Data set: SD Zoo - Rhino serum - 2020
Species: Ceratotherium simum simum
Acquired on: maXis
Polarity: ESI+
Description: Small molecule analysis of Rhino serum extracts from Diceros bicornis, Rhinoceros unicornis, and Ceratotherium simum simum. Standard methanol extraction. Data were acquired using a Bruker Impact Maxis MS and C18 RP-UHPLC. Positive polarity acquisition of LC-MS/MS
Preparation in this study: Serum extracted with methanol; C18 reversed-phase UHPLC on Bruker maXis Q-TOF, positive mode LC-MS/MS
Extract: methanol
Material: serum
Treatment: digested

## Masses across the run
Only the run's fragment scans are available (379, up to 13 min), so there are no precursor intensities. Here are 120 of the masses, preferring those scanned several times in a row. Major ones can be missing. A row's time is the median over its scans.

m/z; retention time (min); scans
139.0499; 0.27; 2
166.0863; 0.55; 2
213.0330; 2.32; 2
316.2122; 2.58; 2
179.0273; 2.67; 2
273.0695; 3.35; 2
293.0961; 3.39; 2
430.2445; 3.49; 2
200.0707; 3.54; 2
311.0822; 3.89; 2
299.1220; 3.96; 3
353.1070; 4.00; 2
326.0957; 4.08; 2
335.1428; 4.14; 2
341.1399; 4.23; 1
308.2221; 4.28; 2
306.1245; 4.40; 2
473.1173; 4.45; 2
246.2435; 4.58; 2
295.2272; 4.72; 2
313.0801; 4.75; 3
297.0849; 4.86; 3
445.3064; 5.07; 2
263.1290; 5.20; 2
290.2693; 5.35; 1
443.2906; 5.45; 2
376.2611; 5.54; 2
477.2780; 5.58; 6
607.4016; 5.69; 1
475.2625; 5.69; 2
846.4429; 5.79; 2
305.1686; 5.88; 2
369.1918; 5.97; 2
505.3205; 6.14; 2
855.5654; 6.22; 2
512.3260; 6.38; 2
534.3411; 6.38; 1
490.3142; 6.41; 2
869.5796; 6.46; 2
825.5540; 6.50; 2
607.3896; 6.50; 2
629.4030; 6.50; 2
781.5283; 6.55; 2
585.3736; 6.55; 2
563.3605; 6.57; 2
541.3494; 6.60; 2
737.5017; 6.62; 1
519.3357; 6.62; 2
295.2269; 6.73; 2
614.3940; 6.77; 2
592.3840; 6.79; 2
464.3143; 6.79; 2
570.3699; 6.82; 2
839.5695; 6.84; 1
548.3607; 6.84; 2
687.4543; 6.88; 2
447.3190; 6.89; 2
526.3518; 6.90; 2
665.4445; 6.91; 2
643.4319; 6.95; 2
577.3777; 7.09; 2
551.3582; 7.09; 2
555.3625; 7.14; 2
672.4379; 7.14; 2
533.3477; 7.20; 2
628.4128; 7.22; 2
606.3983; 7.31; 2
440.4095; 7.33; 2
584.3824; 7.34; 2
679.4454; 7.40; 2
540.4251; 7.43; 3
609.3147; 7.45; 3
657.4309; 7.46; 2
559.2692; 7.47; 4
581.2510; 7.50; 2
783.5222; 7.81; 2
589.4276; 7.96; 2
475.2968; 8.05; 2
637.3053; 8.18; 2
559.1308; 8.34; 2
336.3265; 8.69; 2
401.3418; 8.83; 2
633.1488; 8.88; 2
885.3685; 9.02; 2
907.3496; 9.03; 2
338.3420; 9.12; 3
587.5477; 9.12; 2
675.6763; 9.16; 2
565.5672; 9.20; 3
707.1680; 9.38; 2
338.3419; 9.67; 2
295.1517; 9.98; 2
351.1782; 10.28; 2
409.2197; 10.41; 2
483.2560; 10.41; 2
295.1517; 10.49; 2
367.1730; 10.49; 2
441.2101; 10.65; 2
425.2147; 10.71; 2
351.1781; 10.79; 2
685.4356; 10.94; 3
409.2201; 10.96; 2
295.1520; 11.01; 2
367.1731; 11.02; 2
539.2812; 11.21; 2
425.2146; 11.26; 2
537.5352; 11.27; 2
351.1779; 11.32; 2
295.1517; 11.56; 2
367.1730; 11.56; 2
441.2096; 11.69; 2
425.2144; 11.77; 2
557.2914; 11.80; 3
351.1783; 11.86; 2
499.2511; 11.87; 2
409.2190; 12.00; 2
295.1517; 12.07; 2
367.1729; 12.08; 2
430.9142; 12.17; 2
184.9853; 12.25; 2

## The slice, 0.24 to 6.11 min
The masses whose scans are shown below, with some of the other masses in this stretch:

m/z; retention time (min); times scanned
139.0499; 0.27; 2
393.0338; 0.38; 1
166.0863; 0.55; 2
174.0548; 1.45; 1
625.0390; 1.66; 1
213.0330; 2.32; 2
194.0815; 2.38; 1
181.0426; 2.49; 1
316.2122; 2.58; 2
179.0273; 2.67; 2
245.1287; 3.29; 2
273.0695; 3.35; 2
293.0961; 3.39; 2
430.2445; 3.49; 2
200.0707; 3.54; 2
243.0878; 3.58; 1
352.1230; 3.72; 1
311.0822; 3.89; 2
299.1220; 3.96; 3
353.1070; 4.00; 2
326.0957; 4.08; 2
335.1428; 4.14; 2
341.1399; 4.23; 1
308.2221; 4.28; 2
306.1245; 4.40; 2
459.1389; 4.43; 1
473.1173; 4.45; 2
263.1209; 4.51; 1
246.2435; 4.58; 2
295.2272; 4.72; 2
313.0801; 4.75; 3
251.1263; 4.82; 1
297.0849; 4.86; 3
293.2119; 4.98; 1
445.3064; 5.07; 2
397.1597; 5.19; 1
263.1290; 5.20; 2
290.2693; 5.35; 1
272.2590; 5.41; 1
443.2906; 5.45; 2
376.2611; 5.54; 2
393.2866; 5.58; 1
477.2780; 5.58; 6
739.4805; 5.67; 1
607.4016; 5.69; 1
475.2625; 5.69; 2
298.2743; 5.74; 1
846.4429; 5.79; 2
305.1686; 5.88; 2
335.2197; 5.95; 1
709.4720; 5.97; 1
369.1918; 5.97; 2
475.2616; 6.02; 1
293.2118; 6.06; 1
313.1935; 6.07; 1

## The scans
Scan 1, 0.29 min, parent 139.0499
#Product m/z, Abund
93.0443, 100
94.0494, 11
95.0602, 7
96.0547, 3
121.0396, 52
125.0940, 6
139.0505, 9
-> Likely Urocanic acid, O=C(O)C=Cc1cnc[nH]1 (C6H6N2O2, [M+H]+). (p = 0.88). Class: Azoles.
Annotated peaks:
- m/z 139.0505 C6H7N2O2+ (precursor)
- m/z 121.0396 C6H5N2O+ loss of H2O
- m/z 95.0602 C5H7N2+ loss of CO2
- m/z 93.0443 C5H5N2+ loss of CH2O2
Possible structures for C6H6N2O2 [M+H]+ (probability):
- Urocanic acid, O=C(O)C=Cc1cnc[nH]1 (0.88)
- something else (0.12)

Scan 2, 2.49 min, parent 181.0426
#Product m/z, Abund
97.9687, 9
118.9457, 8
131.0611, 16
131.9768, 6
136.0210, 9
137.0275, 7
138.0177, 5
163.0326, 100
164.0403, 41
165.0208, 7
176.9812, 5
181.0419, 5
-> Likely formula C8H8N2OS ([M+H]+, ion C8H9N2OS+). (p = 0.95).
Annotated peaks:
- m/z 181.0419 C8H9N2OS+ (precursor)
- m/z 164.0403 C8H8N2S+•
- m/z 163.0326 C8H7N2S+ loss of H2O
- m/z 136.0210 C7H6NS+ loss of CH3NO
- m/z 97.9687 C3NOS+ loss of C5H9N
Possible structures for C8H8N2OS [M+H]+ (probability):
- N-(3-methyl-1,3-benzothiazol-2-ylidene)hydroxylamine, Cn1c(=NO)sc2ccccc21 (0.04)
- N-(2H-1,4-benzothiazin-3-yl)hydroxylamine, ONC1=Nc2ccccc2SC1 (0.03)
- Cc1cccc2sc(NO)nc12 (in silico) (0.03)
- something else (0.90)

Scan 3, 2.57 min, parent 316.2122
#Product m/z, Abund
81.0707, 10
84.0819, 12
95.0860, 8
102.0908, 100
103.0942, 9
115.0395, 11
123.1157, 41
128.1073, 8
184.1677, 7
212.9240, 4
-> Tentative composition C16H30NO5+. This scan alone may not settle the call. (p = 0.78).
Annotated peaks:
- m/z 128.1073 C7H14NO+ loss of C9H16O4
- m/z 123.1157 C9H15+ loss of C7H15NO5
- m/z 115.0395 C5H7O3+
- m/z 102.0908 C5H12NO+
- m/z 95.0860 C7H11+

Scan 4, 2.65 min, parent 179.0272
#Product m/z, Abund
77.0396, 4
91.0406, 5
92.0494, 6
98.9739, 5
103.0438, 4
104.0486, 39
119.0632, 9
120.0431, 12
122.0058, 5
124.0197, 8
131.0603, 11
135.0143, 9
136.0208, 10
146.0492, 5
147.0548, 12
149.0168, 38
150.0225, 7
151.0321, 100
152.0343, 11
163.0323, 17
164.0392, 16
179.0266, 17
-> Tentative composition C8H7N2OS+. (p = 0.59).
Annotated peaks:
- m/z 179.0266 C8H7N2OS+ (precursor)
- m/z 151.0321 C7H7N2S+ loss of CO
- m/z 149.0168 C7H5N2S+ loss of CH2O
- m/z 147.0548 C8H7N2O+ loss of S
- m/z 136.0208 C7H6NS+ loss of HNCO
- m/z 131.0603 C8H7N2+ loss of OS
- m/z 122.0058 C6H4NS+ loss of C2H3NO
- m/z 104.0486 C7H6N+ loss of CHNOS
- m/z 92.0494 C6H6N+ loss of C2HNOS

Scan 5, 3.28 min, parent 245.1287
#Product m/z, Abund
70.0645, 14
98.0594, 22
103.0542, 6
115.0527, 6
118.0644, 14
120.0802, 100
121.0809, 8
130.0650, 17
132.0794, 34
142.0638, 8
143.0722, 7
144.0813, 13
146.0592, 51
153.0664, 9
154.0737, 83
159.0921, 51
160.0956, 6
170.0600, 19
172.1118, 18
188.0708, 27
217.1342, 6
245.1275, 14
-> [M+H]+ of C14H16N2O2; probably cyclo(L-Phe-D-Pro), O=C1NC(Cc2ccccc2)C(=O)N2CCCC12 or a near isomer. (p = 0.85). Class: Carboxylic acids and derivatives.
Annotated peaks:
- m/z 245.1275 C14H17N2O2+ (precursor)
- m/z 188.0708 C11H10NO2+ loss of C3H7N
- m/z 172.1118 C12H14N+ loss of C2H3NO2
- m/z 170.0600 C11H8NO+ loss of C3H9NO
- m/z 159.0921 C10H11N2+ loss of C4H6O2
- m/z 154.0737 C7H10N2O2+•
- m/z 153.0664 C7H9N2O2+ loss of C7H8
- m/z 146.0592 C9H8NO+ loss of C5H9NO
- m/z 144.0813 C10H10N+ loss of C4H7NO2
- m/z 142.0638 C10H8N+ loss of C4H9NO2
- m/z 130.0650 C9H8N+ loss of C5H9NO2
- m/z 120.0802 C8H10N+ loss of C6H7NO2
- m/z 118.0644 C8H8N+ loss of C6H9NO2
- m/z 103.0542 C8H7+ loss of C6H10N2O2
- m/z 98.0594 C5H8NO+ loss of C9H9NO
- m/z 70.0645 C4H8N+ loss of C10H9NO2

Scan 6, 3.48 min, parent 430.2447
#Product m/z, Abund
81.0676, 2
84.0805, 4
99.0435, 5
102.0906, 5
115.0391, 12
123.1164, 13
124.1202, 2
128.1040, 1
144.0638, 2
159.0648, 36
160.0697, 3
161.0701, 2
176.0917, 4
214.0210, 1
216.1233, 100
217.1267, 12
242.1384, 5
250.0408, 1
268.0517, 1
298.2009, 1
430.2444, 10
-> Likely COC(=O)CCC(=O)OCCN1C(C)(C)CC(OC(=O)CCC(=O)OC)CC1(C)C (C21H35NO8, [M+H]+). (p = 0.78). Class: Carboxylic acids and derivatives.
Annotated peaks:
- m/z 430.2444 C21H36NO8+ (precursor)
- m/z 242.1384 C12H20NO4+ loss of C9H16O4
- m/z 216.1233 C10H18NO4+
- m/z 176.0917 C7H14NO4+
- m/z 159.0648 C7H11O4+ (piece *CCOC(=O)CCC(=O)OC)
- m/z 123.1164 C9H15+
- m/z 115.0391 C5H7O3+ (piece *C(=O)CCC(=O)OC)
- m/z 102.0906 C5H12NO+
- m/z 99.0435 C5H7O2+
- m/z 84.0805 C5H10N+ tetrahydropyridinium (piperidine type)
Possible structures for C21H35NO8 [M+H]+ (probability):
- COC(=O)CCC(=O)OCCN1C(C)(C)CC(OC(=O)CCC(=O)OC)CC1(C)C (0.78)
- something else (0.22)

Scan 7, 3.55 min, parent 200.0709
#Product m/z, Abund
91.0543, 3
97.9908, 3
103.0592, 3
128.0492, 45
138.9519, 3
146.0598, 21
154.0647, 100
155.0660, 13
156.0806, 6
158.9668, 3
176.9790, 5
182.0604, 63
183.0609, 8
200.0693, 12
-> Likely 3-quinolin-2-ylprop-2-enoic acid, O=C(O)C=Cc1ccc2ccccc2n1 (C12H9NO2, [M+H]+). (p = 0.74).
Annotated peaks:
- m/z 200.0693 C12H10NO2+ (precursor)
- m/z 182.0604 C12H8NO+ loss of H2O
- m/z 156.0806 C11H10N+ loss of CO2
- m/z 154.0647 C11H8N+ loss of CH2O2
- m/z 146.0598 C9H8NO+ loss of C3H2O
- m/z 128.0492 C9H6N+ (piece *c1ccc2ccccc2n1)
Possible structures for C12H9NO2 [M+H]+ (probability):
- 3-quinolin-2-ylprop-2-enoic acid, O=C(O)C=Cc1ccc2ccccc2n1 (0.74)
- something else (0.26)

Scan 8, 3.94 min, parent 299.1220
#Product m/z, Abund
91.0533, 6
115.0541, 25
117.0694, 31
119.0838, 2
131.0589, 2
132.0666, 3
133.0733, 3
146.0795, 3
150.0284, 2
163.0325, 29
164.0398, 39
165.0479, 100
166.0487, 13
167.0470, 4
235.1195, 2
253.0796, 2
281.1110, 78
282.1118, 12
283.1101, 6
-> [M+H]+ of C17H18N2OS; best candidate, uncertain: Cc1ccc2nc(SCC(C)(O)c3ccccc3)[nH]c2c1. (p = 0.64). Class: Benzimidazoles.
Annotated peaks:
- m/z 281.1110 C17H17N2S+ loss of H2O
- m/z 165.0479 C8H9N2S+ loss of C9H10O
- m/z 164.0398 C8H8N2S+•
- m/z 163.0325 C8H7N2S+ loss of C9H12O
- m/z 117.0694 C9H9+ loss of C8H10N2OS
- m/z 115.0541 C9H7+ loss of C8H12N2OS
- m/z 91.0533 C7H7+
Possible structures for C17H18N2OS [M+H]+ (probability):
- Cc1ccc2nc(SCC(C)(O)c3ccccc3)[nH]c2c1 (0.64)
- something else (0.36)

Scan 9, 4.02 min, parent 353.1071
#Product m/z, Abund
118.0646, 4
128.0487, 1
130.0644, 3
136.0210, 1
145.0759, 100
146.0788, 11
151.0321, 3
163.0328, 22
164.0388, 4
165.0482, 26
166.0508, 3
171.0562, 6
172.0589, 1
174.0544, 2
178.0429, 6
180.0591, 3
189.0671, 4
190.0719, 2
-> Tentative composition C18H17N4O2S+. (p = 0.73).
Annotated peaks:
- m/z 178.0429 C8H8N3S+ loss of C10H9NO2
- m/z 165.0482 C8H9N2S+ loss of C10H8N2O2
- m/z 163.0328 C8H7N2S+ loss of C10H10N2O2
- m/z 145.0759 C9H9N2+
- m/z 118.0646 C8H8N+

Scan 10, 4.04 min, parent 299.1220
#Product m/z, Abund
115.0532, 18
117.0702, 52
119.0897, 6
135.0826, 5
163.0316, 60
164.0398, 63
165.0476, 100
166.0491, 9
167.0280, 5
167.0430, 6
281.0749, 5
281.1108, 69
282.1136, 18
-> [M+H]+ of C17H18N2OS; best candidate, uncertain: Cc1ccc2nc(SCC(C)(O)c3ccccc3)[nH]c2c1. (p = 0.64).
Annotated peaks:
- m/z 281.1108 C17H17N2S+ loss of H2O
- m/z 167.0280 C7H7N2OS+ loss of C10H12
- m/z 165.0476 C8H9N2S+ loss of C9H10O
- m/z 164.0398 C8H8N2S+•
- m/z 163.0316 C8H7N2S+ loss of C9H12O
- m/z 117.0702 C9H9+ loss of C8H10N2OS
- m/z 115.0532 C9H7+ loss of C8H12N2OS
Possible structures for C17H18N2OS [M+H]+ (probability):
- Cc1ccc2nc(SCC(C)(O)c3ccccc3)[nH]c2c1 (0.64)
- something else (0.36)

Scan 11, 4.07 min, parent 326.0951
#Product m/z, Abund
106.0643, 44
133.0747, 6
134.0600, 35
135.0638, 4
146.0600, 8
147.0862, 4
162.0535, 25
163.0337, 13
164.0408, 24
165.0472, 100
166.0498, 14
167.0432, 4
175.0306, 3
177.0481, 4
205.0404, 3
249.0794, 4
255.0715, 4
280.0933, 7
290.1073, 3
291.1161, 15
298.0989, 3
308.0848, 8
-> Losses from the precursor: C6H10O5 to 164.0408. Small ions: 106.0643 C7H8N+.

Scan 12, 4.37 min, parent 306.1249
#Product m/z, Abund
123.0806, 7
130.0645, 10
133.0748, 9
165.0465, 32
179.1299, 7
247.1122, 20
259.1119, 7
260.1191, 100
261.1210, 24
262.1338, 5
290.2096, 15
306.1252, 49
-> Formula candidates: C17H21ClNO2+, score 0.82. The first would be C17H20ClNO2 as [M+H]+. Under C17H21ClNO2+: peaks explained: 260.1191 C16H19ClN+, 165.0465 C10H10Cl+, 130.0645 C9H8N+, 123.0806 C8H11O+. Losses from the precursor: CH2O2 to 260.1191.

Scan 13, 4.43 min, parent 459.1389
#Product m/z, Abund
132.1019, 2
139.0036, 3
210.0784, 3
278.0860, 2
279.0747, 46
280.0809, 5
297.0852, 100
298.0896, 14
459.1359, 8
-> Losses from the precursor: C6H10O5 to 297.0852, C6H12O6 to 279.0747.

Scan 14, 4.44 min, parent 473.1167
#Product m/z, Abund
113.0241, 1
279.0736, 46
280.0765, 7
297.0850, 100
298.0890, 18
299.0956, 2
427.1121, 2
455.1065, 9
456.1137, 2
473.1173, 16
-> Likely formula C20H19F3N2O8 ([M+H]+, ion C20H20F3N2O8+). (p = 0.73).
Annotated peaks:
- m/z 473.1173 C20H20F3N2O8+ (precursor)
- m/z 455.1065 C20H18F3N2O7+ loss of H2O
- m/z 279.0736 C14H10F3N2O+ loss of C6H10O7

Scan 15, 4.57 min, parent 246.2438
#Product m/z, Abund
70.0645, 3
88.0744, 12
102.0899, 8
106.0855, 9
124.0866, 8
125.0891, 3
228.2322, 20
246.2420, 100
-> Tentative composition C14H32NO2+. This scan alone may not settle the call. (p = 0.85).
Annotated peaks:
- m/z 246.2420 C14H32NO2+ (precursor)
- m/z 228.2322 C14H30NO+ loss of H2O

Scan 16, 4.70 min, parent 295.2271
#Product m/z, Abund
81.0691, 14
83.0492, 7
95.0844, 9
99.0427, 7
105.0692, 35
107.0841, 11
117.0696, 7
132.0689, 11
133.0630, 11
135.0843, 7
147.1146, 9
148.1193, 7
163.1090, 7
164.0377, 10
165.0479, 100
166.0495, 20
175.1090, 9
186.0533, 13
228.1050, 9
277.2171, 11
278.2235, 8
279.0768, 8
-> Tentative composition C18H31O3+. Some main peaks are unassigned, so the spectrum may be mixed.

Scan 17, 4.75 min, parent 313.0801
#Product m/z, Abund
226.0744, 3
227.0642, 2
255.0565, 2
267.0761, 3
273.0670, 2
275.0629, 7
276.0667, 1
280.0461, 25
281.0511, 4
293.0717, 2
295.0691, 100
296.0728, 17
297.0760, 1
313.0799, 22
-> Likely 5-Hydroxyflunixin, Cc1c(Nc2ncc(O)cc2C(=O)O)cccc1C(F)(F)F (C14H11F3N2O3, [M+H]+). (p = 0.90). Class: Benzene and substituted derivatives.
Annotated peaks:
- m/z 313.0799 C14H12F3N2O3+ (precursor)
- m/z 295.0691 C14H10F3N2O2+ loss of H2O
Possible structures for C14H11F3N2O3 [M+H]+ (probability):
- 5-Hydroxyflunixin, Cc1c(Nc2ncc(O)cc2C(=O)O)cccc1C(F)(F)F (0.90)
- something else (0.10)

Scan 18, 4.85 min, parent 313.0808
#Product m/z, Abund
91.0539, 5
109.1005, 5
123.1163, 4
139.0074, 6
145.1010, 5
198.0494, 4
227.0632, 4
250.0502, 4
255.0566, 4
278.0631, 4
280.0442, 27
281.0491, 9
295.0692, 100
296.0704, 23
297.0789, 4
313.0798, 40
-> Likely 5-Hydroxyflunixin, Cc1c(Nc2ncc(O)cc2C(=O)O)cccc1C(F)(F)F (C14H11F3N2O3, [M+H]+). (p = 0.87).
Annotated peaks:
- m/z 313.0798 C14H12F3N2O3+ (precursor)
- m/z 295.0692 C14H10F3N2O2+ loss of H2O
- m/z 280.0442 C13H7F3N2O2+•
- m/z 255.0566 C11H9F2N2O3+ loss of C3H3F
- m/z 91.0539 C7H7+
Possible structures for C14H11F3N2O3 [M+H]+ (probability):
- 5-Hydroxyflunixin, Cc1c(Nc2ncc(O)cc2C(=O)O)cccc1C(F)(F)F (0.87)
- something else (0.13)

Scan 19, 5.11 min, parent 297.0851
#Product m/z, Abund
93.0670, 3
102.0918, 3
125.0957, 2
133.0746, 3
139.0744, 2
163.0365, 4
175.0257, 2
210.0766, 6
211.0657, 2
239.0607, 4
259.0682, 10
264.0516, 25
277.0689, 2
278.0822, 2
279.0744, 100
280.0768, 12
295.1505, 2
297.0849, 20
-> Tentative composition C14H12F3N2O2+. This scan alone may not settle the call.

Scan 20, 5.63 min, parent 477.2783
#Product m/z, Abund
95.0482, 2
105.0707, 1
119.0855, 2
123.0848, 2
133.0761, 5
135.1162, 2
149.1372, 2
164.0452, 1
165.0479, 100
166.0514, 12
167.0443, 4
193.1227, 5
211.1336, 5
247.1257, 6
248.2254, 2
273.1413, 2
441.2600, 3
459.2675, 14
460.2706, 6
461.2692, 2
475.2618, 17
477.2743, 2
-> Losses from the precursor: H2O to 459.2675. Small ions: 133.0761 C8H9N2+.

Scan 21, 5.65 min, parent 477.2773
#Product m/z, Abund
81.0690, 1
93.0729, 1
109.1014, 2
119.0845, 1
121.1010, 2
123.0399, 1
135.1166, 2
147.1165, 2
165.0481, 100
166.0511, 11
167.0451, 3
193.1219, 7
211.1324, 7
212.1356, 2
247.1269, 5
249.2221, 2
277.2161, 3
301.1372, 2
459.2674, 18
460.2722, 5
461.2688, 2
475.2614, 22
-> Formula candidates: C26H41N2O4S+, score 0.11.

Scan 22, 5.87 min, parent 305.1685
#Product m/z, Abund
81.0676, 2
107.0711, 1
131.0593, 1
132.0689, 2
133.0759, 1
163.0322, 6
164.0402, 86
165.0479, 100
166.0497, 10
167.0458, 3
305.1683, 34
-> Formula candidates: C17H25N2OS+, score 0.71. The first would be C17H24N2OS as [M+H]+. Under C17H25N2OS+: assigned product ions: 165.0479 C8H9N2S+, 163.0322 C8H7N2S+.

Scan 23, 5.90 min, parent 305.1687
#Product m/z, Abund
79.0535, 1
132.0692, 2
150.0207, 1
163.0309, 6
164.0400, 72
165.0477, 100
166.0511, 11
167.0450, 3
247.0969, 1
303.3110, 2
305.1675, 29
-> Formula candidates: C17H25N2OS+, score 0.52. The first would be C17H24N2OS as [M+H]+.

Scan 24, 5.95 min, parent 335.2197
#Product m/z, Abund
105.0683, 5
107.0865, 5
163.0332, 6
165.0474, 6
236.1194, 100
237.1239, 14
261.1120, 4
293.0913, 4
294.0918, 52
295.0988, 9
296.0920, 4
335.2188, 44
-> Tentative composition C18H32NaO4+. This scan alone may not settle the call.

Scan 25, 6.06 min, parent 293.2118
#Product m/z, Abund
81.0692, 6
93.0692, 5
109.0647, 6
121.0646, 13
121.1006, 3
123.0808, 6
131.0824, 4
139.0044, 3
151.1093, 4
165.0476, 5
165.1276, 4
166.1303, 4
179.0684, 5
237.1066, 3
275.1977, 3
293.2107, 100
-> Ion formula C18H29O3+; adduct and structure open. (p = 0.91).
Annotated peaks:
- m/z 293.2107 C18H29O3+ (precursor)
- m/z 165.1276 C11H17O+ loss of C7H12O2
- m/z 123.0808 C8H11O+ loss of C10H18O2
- m/z 121.1006 C9H13+ loss of C9H16O3
- m/z 121.0646 C8H9O+ loss of C10H20O2
- m/z 109.0647 C7H9O+ loss of C11H20O2
- m/z 93.0692 C7H9+
- m/z 81.0692 C6H9+

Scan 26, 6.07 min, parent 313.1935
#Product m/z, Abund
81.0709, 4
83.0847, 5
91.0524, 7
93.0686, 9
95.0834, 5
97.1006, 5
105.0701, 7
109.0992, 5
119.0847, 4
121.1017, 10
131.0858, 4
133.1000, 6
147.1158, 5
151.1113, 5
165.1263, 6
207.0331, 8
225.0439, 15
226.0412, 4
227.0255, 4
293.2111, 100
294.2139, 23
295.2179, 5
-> Small ions: 105.0701 C8H9+, 97.1006 C7H13+.

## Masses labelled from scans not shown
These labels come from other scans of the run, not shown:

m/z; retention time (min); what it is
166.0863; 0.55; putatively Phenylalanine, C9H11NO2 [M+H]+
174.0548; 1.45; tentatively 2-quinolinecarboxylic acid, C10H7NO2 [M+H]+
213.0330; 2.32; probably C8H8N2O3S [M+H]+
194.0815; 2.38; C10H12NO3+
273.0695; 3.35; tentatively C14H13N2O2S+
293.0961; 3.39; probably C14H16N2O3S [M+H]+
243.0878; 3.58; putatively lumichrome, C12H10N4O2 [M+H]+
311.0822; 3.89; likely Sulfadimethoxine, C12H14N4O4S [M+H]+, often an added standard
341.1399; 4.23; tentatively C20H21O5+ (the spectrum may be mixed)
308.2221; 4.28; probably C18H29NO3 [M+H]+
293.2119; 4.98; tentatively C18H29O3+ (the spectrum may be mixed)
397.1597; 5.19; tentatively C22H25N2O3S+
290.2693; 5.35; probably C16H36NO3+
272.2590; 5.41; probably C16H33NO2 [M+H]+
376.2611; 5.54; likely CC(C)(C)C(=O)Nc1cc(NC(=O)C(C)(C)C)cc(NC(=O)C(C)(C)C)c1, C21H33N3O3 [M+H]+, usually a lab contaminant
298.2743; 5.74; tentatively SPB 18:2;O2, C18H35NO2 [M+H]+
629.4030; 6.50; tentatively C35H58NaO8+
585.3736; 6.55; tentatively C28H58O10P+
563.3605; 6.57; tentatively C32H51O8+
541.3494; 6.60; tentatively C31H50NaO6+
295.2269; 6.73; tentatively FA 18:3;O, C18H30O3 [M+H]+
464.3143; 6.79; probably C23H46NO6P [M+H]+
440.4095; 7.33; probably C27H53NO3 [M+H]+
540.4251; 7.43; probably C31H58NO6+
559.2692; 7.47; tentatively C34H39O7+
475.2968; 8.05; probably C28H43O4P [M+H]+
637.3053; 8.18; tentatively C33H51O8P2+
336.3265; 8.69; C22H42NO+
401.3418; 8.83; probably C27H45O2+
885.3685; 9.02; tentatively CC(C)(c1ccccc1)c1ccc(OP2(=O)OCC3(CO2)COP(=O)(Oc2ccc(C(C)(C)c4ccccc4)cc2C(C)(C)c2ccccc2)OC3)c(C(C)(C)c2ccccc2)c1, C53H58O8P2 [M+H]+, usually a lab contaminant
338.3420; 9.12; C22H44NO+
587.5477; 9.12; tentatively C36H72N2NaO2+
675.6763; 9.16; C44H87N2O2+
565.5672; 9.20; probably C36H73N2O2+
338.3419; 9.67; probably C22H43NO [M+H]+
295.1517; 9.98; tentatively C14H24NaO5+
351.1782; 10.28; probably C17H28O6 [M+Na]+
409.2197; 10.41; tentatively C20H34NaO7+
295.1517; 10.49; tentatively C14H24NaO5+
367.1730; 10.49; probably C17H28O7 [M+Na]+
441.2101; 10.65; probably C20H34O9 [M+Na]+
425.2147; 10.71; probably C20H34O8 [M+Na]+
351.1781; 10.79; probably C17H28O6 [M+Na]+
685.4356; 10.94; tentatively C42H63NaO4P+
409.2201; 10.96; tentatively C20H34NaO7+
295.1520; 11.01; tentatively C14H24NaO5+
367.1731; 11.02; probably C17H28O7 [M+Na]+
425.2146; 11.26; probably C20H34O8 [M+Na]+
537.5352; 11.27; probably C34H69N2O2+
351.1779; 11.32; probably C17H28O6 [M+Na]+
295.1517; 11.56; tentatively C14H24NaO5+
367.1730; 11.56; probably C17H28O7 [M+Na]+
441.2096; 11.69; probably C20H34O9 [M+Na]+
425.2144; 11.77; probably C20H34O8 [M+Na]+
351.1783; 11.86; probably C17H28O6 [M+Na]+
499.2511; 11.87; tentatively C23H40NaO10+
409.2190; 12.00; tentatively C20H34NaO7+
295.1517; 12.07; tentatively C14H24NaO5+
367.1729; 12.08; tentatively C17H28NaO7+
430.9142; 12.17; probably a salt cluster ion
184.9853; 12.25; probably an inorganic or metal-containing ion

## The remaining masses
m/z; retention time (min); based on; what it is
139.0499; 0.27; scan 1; likely Urocanic acid, C6H6N2O2 [M+H]+
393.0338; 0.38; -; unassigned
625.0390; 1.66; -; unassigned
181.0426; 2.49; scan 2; probably C8H8N2OS [M+H]+
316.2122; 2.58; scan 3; tentatively C16H30NO5+
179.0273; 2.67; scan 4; tentatively C8H7N2OS+
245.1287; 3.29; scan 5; likely cyclo(L-Phe-D-Pro) or an isomer, C14H16N2O2 [M+H]+
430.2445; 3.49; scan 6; likely COC(=O)CCC(=O)OCCN1C(C)(C)CC(OC(=O)CCC(=O)OC)CC1(C)C, C21H35NO8 [M+H]+, usually a lab contaminant
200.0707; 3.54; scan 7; likely 3-quinolin-2-ylprop-2-enoic acid, C12H9NO2 [M+H]+
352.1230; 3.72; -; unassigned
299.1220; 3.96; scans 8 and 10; tentatively Cc1ccc2nc(SCC(C)(O)c3ccccc3)[nH]c2c1, C17H18N2OS [M+H]+
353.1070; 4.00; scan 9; tentatively C18H17N4O2S+
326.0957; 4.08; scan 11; unassigned
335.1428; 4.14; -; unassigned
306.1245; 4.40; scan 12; unassigned
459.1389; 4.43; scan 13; unassigned
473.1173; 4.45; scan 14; probably C20H19F3N2O8 [M+H]+
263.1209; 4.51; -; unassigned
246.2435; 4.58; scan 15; tentatively C14H32NO2+
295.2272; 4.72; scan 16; tentatively C18H31O3+ (the spectrum may be mixed)
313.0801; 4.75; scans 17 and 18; likely 5-Hydroxyflunixin, C14H11F3N2O3 [M+H]+
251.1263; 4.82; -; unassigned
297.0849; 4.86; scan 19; tentatively C14H12F3N2O2+
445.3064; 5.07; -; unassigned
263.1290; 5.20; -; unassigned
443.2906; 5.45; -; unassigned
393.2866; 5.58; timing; probably [M+NH4]+ of the molecule that gives 376.2611 (C21H33N3O3), usually a lab contaminant
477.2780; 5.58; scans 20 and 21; unassigned
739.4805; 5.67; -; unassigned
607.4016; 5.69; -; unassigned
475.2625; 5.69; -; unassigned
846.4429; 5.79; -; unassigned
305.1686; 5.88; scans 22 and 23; unassigned
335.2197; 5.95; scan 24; tentatively C18H32NaO4+
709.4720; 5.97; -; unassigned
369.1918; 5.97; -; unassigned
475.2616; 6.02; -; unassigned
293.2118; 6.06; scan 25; C18H29O3+
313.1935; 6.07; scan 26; unassigned
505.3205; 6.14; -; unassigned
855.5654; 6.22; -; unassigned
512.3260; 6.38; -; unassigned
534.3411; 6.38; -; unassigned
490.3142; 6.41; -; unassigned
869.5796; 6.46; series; probably a PEG-type polymer or detergent, in a series with steps of C2H4O
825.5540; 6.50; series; probably a PEG-type polymer or detergent, in a series with steps of C2H4O
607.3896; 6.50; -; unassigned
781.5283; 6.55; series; probably a PEG-type polymer or detergent, in a series with steps of C2H4O
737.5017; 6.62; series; probably a PEG-type polymer or detergent, in a series with steps of C2H4O
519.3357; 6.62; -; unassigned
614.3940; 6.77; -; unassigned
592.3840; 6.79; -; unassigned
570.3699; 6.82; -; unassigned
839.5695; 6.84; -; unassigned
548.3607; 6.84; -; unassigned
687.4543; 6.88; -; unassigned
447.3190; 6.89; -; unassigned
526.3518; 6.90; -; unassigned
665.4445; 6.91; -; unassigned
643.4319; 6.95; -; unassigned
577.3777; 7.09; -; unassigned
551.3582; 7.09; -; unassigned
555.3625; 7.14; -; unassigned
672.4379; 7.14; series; probably a PEG-type polymer or detergent, in a series with steps of C2H4O
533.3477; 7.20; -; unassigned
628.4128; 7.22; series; probably a PEG-type polymer or detergent, in a series with steps of C2H4O
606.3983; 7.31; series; probably a PEG-type polymer or detergent, in a series with steps of C2H4O
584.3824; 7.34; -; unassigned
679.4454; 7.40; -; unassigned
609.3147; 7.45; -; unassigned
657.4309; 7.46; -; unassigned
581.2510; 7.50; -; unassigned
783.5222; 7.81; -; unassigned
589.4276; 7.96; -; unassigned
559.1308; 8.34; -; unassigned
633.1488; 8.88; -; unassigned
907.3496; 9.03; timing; probably [M+Na]+ of the molecule that gives 885.3685 (C53H58O8P2), usually a lab contaminant
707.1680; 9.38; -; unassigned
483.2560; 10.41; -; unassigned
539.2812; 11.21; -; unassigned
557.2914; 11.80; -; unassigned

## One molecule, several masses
- At 5.54 min, 2 masses probably come from one molecule, likely CC(C)(C)C(=O)Nc1cc(NC(=O)C(C)(C)C)cc(NC(=O)C(C)(C)C)c1 (C21H33N3O3), usually a lab contaminant: 376.2611 [M+H]+ and 393.2866 [M+NH4]+.
- At 9.02 min, 2 masses probably come from one molecule, tentatively CC(C)(c1ccccc1)c1ccc(OP2(=O)OCC3(CO2)COP(=O)(Oc2ccc(C(C)(C)c4ccccc4)cc2C(C)(C)c2ccccc2)OC3)c(C(C)(C)c2ccccc2)c1 (C53H58O8P2), usually a lab contaminant: 885.3685 [M+H]+ and 907.3496 [M+Na]+.